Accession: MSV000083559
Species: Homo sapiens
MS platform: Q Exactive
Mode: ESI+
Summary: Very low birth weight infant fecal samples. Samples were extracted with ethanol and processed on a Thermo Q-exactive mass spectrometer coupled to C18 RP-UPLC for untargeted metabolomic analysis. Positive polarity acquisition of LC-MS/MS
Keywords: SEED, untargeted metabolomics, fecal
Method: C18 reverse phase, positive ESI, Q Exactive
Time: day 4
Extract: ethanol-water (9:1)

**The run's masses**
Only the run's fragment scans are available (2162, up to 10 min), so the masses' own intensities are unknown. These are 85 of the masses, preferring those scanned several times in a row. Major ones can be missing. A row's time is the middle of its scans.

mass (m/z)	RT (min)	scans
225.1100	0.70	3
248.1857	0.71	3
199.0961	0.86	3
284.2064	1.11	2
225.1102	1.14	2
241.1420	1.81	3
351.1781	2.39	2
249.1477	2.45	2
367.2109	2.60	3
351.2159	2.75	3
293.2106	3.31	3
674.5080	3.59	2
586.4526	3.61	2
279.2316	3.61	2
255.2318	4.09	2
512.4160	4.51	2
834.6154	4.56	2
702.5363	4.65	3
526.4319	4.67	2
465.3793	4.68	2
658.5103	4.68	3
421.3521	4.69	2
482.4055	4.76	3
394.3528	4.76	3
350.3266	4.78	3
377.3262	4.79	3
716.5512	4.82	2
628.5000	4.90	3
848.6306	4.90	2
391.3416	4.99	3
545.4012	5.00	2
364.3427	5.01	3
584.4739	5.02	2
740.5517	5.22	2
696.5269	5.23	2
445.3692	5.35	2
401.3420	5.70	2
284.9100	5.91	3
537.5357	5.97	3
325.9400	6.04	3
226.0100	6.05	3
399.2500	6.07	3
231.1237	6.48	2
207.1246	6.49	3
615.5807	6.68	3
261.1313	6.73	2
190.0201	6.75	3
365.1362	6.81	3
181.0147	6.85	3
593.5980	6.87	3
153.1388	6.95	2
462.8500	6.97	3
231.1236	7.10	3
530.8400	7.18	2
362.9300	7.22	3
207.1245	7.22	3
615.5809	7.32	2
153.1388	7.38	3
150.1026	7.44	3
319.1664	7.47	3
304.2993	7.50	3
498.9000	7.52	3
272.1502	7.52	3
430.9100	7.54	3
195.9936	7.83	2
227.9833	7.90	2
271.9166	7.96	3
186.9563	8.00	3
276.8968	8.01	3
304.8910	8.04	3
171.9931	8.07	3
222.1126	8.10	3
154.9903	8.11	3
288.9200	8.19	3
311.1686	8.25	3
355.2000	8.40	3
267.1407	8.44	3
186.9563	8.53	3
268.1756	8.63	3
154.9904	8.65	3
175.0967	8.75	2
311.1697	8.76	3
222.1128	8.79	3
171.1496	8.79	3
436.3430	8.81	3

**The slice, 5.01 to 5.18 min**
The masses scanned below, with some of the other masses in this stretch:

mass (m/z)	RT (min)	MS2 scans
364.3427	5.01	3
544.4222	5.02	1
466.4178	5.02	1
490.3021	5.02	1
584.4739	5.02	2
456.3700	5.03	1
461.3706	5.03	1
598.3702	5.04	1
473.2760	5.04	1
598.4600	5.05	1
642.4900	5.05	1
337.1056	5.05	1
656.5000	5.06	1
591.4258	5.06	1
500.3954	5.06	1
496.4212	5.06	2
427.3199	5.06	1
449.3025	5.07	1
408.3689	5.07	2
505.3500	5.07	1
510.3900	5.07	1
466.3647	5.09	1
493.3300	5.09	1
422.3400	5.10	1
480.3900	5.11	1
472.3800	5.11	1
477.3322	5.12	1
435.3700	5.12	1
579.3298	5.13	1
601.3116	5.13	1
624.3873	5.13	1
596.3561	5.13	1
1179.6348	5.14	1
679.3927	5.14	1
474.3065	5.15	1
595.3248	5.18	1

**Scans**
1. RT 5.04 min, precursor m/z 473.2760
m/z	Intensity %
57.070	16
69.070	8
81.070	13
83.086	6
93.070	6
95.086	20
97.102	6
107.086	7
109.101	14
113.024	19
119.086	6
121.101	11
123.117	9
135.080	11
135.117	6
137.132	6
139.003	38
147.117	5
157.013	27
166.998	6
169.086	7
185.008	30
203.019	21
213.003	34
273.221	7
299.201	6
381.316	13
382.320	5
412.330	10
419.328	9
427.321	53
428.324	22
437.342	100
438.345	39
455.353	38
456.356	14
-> Likely formula C24H40O9 ([M+H]+, ion C24H41O9+). Much of the strong signal is not assigned to this ion.

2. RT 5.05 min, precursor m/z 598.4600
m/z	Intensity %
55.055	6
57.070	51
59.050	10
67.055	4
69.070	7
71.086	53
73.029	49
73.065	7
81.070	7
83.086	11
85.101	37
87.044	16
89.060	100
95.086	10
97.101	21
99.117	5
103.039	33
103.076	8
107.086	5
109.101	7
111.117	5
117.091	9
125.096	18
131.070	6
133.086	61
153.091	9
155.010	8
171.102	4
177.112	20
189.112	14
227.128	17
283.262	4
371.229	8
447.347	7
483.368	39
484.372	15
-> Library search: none. No formula scored well. Small ions: 111.117 C8H15+, 109.101 C8H13+, 103.039 C4H7O3+, 99.117 C7H15+, 97.101 C7H13+, 95.086 C7H11+, 89.060 C4H9O2+, 87.044 C4H7O2+, 85.101 C6H13+, 83.086 C6H11+, 81.070 C6H9+, 73.029 C3H5O2+, 71.086 C5H11+, 69.070 C5H9+, 59.050 C3H7O+, 57.070 C4H9+, 55.055 C4H7+. Commonly read as 89.060 (polyethylene glycol unit), though other structures fit.

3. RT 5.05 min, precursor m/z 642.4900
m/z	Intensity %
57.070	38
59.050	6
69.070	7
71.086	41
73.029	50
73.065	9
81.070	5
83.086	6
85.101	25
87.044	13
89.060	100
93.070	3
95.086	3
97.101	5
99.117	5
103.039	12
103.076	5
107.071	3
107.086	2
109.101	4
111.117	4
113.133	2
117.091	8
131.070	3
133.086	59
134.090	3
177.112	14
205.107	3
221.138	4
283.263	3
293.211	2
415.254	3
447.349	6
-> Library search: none. Formula candidates: C36H68NO8+, score 0.20. Small ions: 103.039 C4H7O3+, 99.117 C7H15+, 89.060 C4H9O2+, 87.044 C4H7O2+, 85.101 C6H13+, 83.086 C6H11+, 81.070 C6H9+, 73.065 C4H9O+, 73.029 C3H5O2+, 71.086 C5H11+, 69.070 C5H9+, 59.050 C3H7O+, 57.070 C4H9+. Commonly read as 89.060 (polyethylene glycol unit), though other structures fit.

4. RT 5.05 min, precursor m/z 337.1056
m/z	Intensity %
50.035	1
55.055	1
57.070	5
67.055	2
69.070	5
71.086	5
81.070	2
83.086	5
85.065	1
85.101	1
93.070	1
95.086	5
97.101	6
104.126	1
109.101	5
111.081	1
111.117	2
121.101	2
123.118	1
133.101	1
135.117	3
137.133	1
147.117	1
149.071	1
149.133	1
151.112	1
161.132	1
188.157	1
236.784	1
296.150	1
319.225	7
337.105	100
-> Best ion formula, uncertain: C18H18NaO5+. This scan alone may not settle the call.
Assigned peaks: 55.055 C4H7+; 57.070 C4H9+; 67.055 C5H7+; 69.070 C5H9+; 71.086 C5H11+; 81.070 C6H9+; 83.086 C6H11+; 85.065 C5H9O+; 85.101 C6H13+; 93.070 C7H9+; 95.086 C7H11+; 97.101 C7H13+; 109.101 C8H13+; 111.081 C7H11O+; 121.101 C9H13+; 133.101 C10H13+; 135.117 C10H15+; 147.117 C11H15+; 151.112 C10H15O+; 337.105 C18H18NaO5+ precursor

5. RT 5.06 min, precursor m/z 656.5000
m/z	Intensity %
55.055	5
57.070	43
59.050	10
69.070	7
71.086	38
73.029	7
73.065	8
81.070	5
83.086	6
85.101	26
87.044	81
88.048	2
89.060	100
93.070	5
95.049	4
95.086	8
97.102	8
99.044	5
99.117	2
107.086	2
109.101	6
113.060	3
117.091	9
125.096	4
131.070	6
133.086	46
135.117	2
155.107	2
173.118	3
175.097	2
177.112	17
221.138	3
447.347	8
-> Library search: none. No formula scored well. Small ions: 117.091 C6H13O2+, 109.101 C8H13+, 97.102 C7H13+, 95.086 C7H11+, 89.060 C4H9O2+, 87.044 C4H7O2+, 85.101 C6H13+, 83.086 C6H11+, 81.070 C6H9+, 73.029 C3H5O2+, 71.086 C5H11+, 69.070 C5H9+, 59.050 C3H7O+, 57.070 C4H9+. Commonly read as 89.060 (polyethylene glycol unit), though other structures fit.

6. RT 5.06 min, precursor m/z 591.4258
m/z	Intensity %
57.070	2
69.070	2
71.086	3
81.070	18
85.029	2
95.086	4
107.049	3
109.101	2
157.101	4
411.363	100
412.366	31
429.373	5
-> [M+H]+ of C35H58O7; a weak lead is CCC(CCC(C)C1CCC2C3C(=O)C=C4CC(OC5OC(CO)C(O)C(O)C5O)CCC4(C)C3CCC12C)C(C)C or something close to it. Class: Steroids and steroid derivatives.
Assigned peaks: 81.070 C6H9+; 411.363 C29H47O+; 429.373 C29H49O2+

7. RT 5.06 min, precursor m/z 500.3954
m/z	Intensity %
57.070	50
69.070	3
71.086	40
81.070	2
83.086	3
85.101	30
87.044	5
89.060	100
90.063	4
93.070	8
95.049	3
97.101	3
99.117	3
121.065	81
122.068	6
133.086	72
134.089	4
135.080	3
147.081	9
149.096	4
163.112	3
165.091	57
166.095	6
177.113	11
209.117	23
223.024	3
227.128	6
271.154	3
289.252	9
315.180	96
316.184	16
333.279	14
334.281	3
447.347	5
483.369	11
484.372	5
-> [M+NH4]+ of C28H50O6; a weak lead is CCCCCCCCCCCCc1ccc(OCCOCCOCCOCCOCCO)cc1 or something close to it.
Assigned peaks: 57.070 C4H9+; 71.086 C5H11+; 85.101 C6H13+; 87.044 C4H7O2+; 93.070 C7H9+; 121.065 C8H9O+; 147.081 C10H11O+; 165.091 C10H13O2+; 209.117 C12H17O3+; 227.128 C12H19O4+; 315.180 C16H27O6+; 447.347 C28H47O4+; 483.369 C28H51O6+
Structure candidates for C28H50O6 [M+NH4]+, most likely first: CCCCCCCCCCCCc1ccc(OCCOCCOCCOCCOCCO)cc1: 17%; CCCCCCCCCC(C)(C)c1ccc(OCCOCCOCCOCCOCCO)cc1 (in silico): 5%; none of these: 78%

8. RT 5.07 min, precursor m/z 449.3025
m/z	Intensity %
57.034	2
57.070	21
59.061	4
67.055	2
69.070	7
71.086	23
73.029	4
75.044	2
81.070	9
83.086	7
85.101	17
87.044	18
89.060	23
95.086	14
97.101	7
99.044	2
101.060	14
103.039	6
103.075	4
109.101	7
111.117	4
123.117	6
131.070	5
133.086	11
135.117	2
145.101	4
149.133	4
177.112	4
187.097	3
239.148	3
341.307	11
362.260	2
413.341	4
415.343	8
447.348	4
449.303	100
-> Likely formula C28H42O3 ([M+Na]+, ion C28H42NaO3+). This scan alone may not settle the call.
Assigned peaks: 57.034 C3H5O+; 57.070 C4H9+; 67.055 C5H7+; 69.070 C5H9+; 71.086 C5H11+; 73.029 C3H5O2+; 75.044 C3H7O2+; 81.070 C6H9+; 83.086 C6H11+; 85.101 C6H13+; 87.044 C4H7O2+; 95.086 C7H11+; 97.101 C7H13+; 99.044 C5H7O2+; 101.060 C5H9O2+; 103.039 C4H7O3+; 103.075 C5H11O2+; 109.101 C8H13+; 111.117 C8H15+; 123.117 C9H15+; 131.070 C6H11O3+; 135.117 C10H15+; 145.101 C11H13+; 149.133 C11H17+; 449.303 C28H42NaO3+ precursor

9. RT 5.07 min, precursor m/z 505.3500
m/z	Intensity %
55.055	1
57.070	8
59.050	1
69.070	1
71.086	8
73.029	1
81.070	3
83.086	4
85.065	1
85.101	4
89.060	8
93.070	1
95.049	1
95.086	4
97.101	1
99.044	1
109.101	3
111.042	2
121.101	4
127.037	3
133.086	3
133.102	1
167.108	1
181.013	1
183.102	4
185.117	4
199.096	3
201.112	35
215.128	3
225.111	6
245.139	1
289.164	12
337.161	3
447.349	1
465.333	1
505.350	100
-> Elutes with scan 7, and the two masses fit one molecule, C28H50O6, as [M+NH4]+ there and [M+Na]+ here. The ion is then C28H50NaO6+.
Assigned peaks: 57.070 C4H9+; 69.070 C5H9+; 71.086 C5H11+; 73.029 C3H5O2+; 81.070 C6H9+; 83.086 C6H11+; 85.101 C6H13+; 95.086 C7H11+; 99.044 C5H7O2+; 109.101 C8H13+; 111.042 C4H8NaO2+; 121.101 C9H13+; 127.037 C4H8NaO3+; 183.102 C10H15O3+; 185.117 C10H17O3+; 201.112 C10H17O4+; 215.128 C11H19O4+; 337.161 C16H26NaO6+; 505.350 C28H50NaO6+ precursor

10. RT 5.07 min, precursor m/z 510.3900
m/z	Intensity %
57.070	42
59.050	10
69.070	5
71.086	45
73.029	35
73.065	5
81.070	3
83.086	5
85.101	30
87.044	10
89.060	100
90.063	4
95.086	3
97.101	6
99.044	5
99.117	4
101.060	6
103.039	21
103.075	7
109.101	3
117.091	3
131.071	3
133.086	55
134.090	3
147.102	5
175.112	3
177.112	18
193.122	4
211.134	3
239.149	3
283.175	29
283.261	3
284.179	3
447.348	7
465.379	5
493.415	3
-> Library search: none. Formula candidates: C26H57NO6P+, score 0.17. Small ions: 103.039 C4H7O3+, 97.101 C7H13+, 89.060 C4H9O2+, 87.044 C4H7O2+, 85.101 C6H13+, 83.086 C6H11+, 73.029 C3H5O2+, 71.086 C5H11+, 69.070 C5H9+, 59.050 C3H7O+, 57.070 C4H9+. Commonly read as 89.060 (polyethylene glycol unit), though other structures fit.

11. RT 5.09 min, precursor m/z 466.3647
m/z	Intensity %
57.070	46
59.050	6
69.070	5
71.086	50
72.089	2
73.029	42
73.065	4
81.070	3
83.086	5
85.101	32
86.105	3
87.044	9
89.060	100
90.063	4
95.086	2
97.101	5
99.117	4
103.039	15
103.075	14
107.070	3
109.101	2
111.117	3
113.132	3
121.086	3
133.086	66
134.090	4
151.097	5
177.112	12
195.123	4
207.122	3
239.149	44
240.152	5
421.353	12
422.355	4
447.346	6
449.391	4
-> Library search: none. No formula scored well. Small ions: 103.039 C4H7O3+, 89.060 C4H9O2+, 87.044 C4H7O2+, 85.101 C6H13+, 73.029 C3H5O2+, 71.086 C5H11+, 69.070 C5H9+, 59.050 C3H7O+, 57.070 C4H9+. Commonly read as 89.060 (polyethylene glycol unit), though other structures fit.

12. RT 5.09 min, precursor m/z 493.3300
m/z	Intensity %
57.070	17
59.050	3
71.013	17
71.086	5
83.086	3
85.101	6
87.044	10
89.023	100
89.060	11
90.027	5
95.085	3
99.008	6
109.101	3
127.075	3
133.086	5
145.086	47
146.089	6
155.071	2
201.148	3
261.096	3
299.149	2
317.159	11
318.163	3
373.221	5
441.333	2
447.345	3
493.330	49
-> Best ion formula, uncertain: C30H46NaO4+. This scan alone may not settle the call.
Assigned peaks: 57.070 C4H9+; 71.013 C3H3O2+; 71.086 C5H11+; 85.101 C6H13+; 87.044 C4H7O2+; 89.023 C3H5O3+; 99.008 C4H3O3+; 145.086 C7H13O3+; 493.330 C30H46NaO4+ precursor
Structure candidates for C30H46O4 [M+Na]+, most likely first: enoxolone, CC1(C(=O)O)CCC2(C)CCC3(C)C(=CC(=O)C4C5(C)CCC(O)C(C)(C)C5CCC43C)C2C1: 15%; none of these: 85%

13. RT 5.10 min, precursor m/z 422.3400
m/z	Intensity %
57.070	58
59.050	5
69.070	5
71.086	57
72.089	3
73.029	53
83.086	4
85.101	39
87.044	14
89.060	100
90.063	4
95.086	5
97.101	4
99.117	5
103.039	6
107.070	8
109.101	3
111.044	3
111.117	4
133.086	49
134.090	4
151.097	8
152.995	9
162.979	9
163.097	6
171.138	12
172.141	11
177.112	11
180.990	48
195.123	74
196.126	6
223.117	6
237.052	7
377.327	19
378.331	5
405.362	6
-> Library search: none. No formula scored well. Small ions: 107.070 C4H11O3+, 103.039 C4H7O3+, 99.117 C7H15+, 95.086 C7H11+, 89.060 C4H9O2+, 87.044 C4H7O2+, 85.101 C6H13+, 73.029 C3H5O2+, 71.086 C5H11+, 59.050 C3H7O+, 57.070 C4H9+. Commonly read as 89.060 (polyethylene glycol unit), though other structures fit.

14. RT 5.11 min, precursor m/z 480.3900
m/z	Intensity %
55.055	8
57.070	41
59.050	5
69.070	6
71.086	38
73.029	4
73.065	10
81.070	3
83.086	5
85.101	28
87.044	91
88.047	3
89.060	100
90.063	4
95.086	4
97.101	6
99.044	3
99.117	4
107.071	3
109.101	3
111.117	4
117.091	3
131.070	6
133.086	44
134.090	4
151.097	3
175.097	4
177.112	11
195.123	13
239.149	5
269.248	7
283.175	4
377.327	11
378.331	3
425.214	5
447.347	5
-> Likely formula C25H50O7 ([M+NH4]+, ion C25H54NO7+).
Assigned peaks: 55.055 C4H7+; 57.070 C4H9+; 59.050 C3H7O+; 69.070 C5H9+; 71.086 C5H11+; 73.065 C4H9O+; 83.086 C6H11+; 85.101 C6H13+; 87.044 C4H7O2+; 95.086 C7H11+; 97.101 C7H13+; 131.070 C6H11O3+; 175.097 C8H15O4+; 195.123 C8H19O5+; 239.149 C10H23O6+; 377.327 C21H45O5+
Structure candidates for C25H50O7 [M+NH4]+, most likely first: CCCCCCCCCCCCCOCCOCCOCCOCCOCCC(=O)OC: 22%; none of these: 78%

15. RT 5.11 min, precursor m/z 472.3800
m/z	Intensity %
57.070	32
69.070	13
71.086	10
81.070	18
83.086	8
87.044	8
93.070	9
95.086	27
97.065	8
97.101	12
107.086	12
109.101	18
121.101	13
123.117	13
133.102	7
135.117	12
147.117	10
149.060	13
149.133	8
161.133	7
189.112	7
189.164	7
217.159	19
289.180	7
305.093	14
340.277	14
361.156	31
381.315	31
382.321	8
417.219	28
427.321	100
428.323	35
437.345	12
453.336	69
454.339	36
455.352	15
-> Likely formula C30H46O3 ([M+NH4]+, ion C30H50NO3+).
Assigned peaks: 57.070 C4H9+; 69.070 C5H9+; 71.086 C5H11+; 81.070 C6H9+; 83.086 C6H11+; 87.044 C4H7O2+; 93.070 C7H9+; 95.086 C7H11+; 97.065 C6H9O+; 97.101 C7H13+; 107.086 C8H11+; 109.101 C8H13+; 121.101 C9H13+; 123.117 C9H15+; 133.102 C10H13+; 135.117 C10H15+; 147.117 C11H15+; 149.060 C9H9O2+; 149.133 C11H17+; 161.133 C12H17+; 189.164 C14H21+; 217.159 C15H21O+; 289.180 C18H25O3+; 340.277 C24H36O+•; 381.315 C27H41O+; 427.321 C28H43O3+; 455.352 C30H47O3+

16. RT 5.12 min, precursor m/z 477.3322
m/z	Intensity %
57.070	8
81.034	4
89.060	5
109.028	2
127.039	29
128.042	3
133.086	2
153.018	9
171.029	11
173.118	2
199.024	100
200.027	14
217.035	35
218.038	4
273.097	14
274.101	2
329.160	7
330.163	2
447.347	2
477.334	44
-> Comes out with scan 15, and the two masses fit one molecule, C30H46O3, as [M+NH4]+ there and [M+Na]+ here. So this ion is probably C30H46NaO3+.

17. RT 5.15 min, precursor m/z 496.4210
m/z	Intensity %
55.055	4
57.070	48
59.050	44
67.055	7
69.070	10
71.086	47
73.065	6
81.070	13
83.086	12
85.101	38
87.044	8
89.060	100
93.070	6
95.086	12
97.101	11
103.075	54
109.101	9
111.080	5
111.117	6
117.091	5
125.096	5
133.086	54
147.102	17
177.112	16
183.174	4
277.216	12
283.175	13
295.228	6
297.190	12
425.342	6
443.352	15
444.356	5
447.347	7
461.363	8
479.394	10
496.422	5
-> Best ion formula, uncertain: C26H58NO7+.
Assigned peaks: 55.055 C4H7+; 57.070 C4H9+; 59.050 C3H7O+; 67.055 C5H7+; 69.070 C5H9+; 71.086 C5H11+; 73.065 C4H9O+; 81.070 C6H9+; 83.086 C6H11+; 85.101 C6H13+; 87.044 C4H7O2+; 93.070 C7H9+; 95.086 C7H11+; 97.101 C7H13+; 103.075 C5H11O2+; 109.101 C8H13+; 111.080 C7H11O+; 111.117 C8H15+; 117.091 C6H13O2+; 125.096 C8H13O+; 147.102 C7H15O3+; 183.174 C12H23O+; 283.175 C12H27O7+; 297.190 C13H29O7+; 479.394 C26H55O7+; 496.422 C26H58NO7+ precursor
Structure candidates for C26H54O7 [M+NH4]+, most likely first: CCCCCCCCCCCCCOCCOCCOCCOCCOCCOCCOC: 22%; 3,6,9,12,15,18-Hexaoxadotriacontan-1-ol, CCCCCCCCCCCCCCOCCOCCOCCOCCOCCOCCO: 4%; none of these: 74%

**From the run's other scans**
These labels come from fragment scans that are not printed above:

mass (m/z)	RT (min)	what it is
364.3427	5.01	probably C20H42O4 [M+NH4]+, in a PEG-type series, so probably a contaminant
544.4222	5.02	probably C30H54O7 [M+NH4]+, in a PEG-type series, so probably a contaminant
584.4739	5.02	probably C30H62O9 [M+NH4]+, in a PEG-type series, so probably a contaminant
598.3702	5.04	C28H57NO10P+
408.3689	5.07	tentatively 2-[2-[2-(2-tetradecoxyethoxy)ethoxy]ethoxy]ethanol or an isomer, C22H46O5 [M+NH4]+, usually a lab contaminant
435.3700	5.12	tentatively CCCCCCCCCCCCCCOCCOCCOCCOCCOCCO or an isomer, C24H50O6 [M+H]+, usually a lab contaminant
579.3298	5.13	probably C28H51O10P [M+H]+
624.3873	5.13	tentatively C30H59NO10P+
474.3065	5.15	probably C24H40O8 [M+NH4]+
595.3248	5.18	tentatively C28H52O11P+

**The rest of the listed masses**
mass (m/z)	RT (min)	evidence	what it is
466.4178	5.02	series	probably a PEG-type polymer or detergent, one of a series with steps of C2H4O
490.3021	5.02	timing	probably [M+NH4]+ of the molecule that gives 473.2760 (C24H40O9)
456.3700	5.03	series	probably a PEG-type polymer or detergent, one of a series with steps of C2H4O
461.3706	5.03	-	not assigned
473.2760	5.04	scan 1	probably C24H40O9 [M+H]+ (the spectrum may be mixed)
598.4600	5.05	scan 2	not assigned
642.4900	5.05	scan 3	not assigned
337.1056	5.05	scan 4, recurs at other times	tentatively C18H18NaO5+ (perhaps background, or a peak's tail)
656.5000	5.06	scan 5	not assigned
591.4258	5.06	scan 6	tentatively CCC(CCC(C)C1CCC2C3C(=O)C=C4CC(OC5OC(CO)C(O)C(O)C5O)CCC4(C)C3CCC12C)C(C)C or an isomer, C35H58O7 [M+H]+
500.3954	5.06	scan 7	tentatively CCCCCCCCCCCCc1ccc(OCCOCCOCCOCCOCCO)cc1 or an isomer, C28H50O6 [M+NH4]+, usually a lab contaminant
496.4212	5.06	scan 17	tentatively C26H58NO7+, in a PEG-type series, so probably a contaminant
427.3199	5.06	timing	probably [M+H]+ of the molecule that gives 449.3025 (C28H42O3)
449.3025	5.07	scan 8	probably C28H42O3 [M+Na]+
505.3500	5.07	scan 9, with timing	probably [M+Na]+ of the molecule that gives 500.3954 (tentatively CCCCCCCCCCCCc1ccc(OCCOCCOCCOCCOCCO)cc1 or an isomer), usually a lab contaminant
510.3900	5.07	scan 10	not assigned
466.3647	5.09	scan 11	not assigned
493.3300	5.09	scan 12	tentatively C30H46NaO4+
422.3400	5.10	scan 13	not assigned
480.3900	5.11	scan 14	probably C25H50O7 [M+NH4]+
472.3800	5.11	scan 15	probably C30H46O3 [M+NH4]+
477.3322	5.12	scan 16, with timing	probably [M+Na]+ of the molecule that gives 472.3800 (C30H46O3)
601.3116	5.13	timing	probably [M+Na]+ of the molecule that gives 579.3298 (C28H51O10P)
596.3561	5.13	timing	probably [M+NH4]+ of the molecule that gives 579.3298 (C28H51O10P)
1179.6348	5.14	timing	probably [2M+Na]+ of the molecule that gives 579.3298 (C28H51O10P)
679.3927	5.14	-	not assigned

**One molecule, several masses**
- At 5.04 min, 2 masses probably come from one molecule, C24H40O9: 473.2760 [M+H]+ and 490.3021 [M+NH4]+.
- At 5.06 min, 2 masses probably come from one molecule, tentatively CCCCCCCCCCCCc1ccc(OCCOCCOCCOCCOCCO)cc1 or an isomer (C28H50O6), usually a lab contaminant: 500.3954 [M+NH4]+ and 505.3500 [M+Na]+.
- At 5.07 min, 2 masses probably come from one molecule, C28H42O3: 449.3025 [M+Na]+ and 427.3199 [M+H]+.
- At 5.11 min, 2 masses probably come from one molecule, C30H46O3: 472.3800 [M+NH4]+ and 477.3322 [M+Na]+.
- At 5.13 min, 4 masses probably come from one molecule, C28H51O10P: 579.3298 [M+H]+, 601.3116 [M+Na]+, 596.3561 [M+NH4]+ and 1179.6348 [2M+Na]+.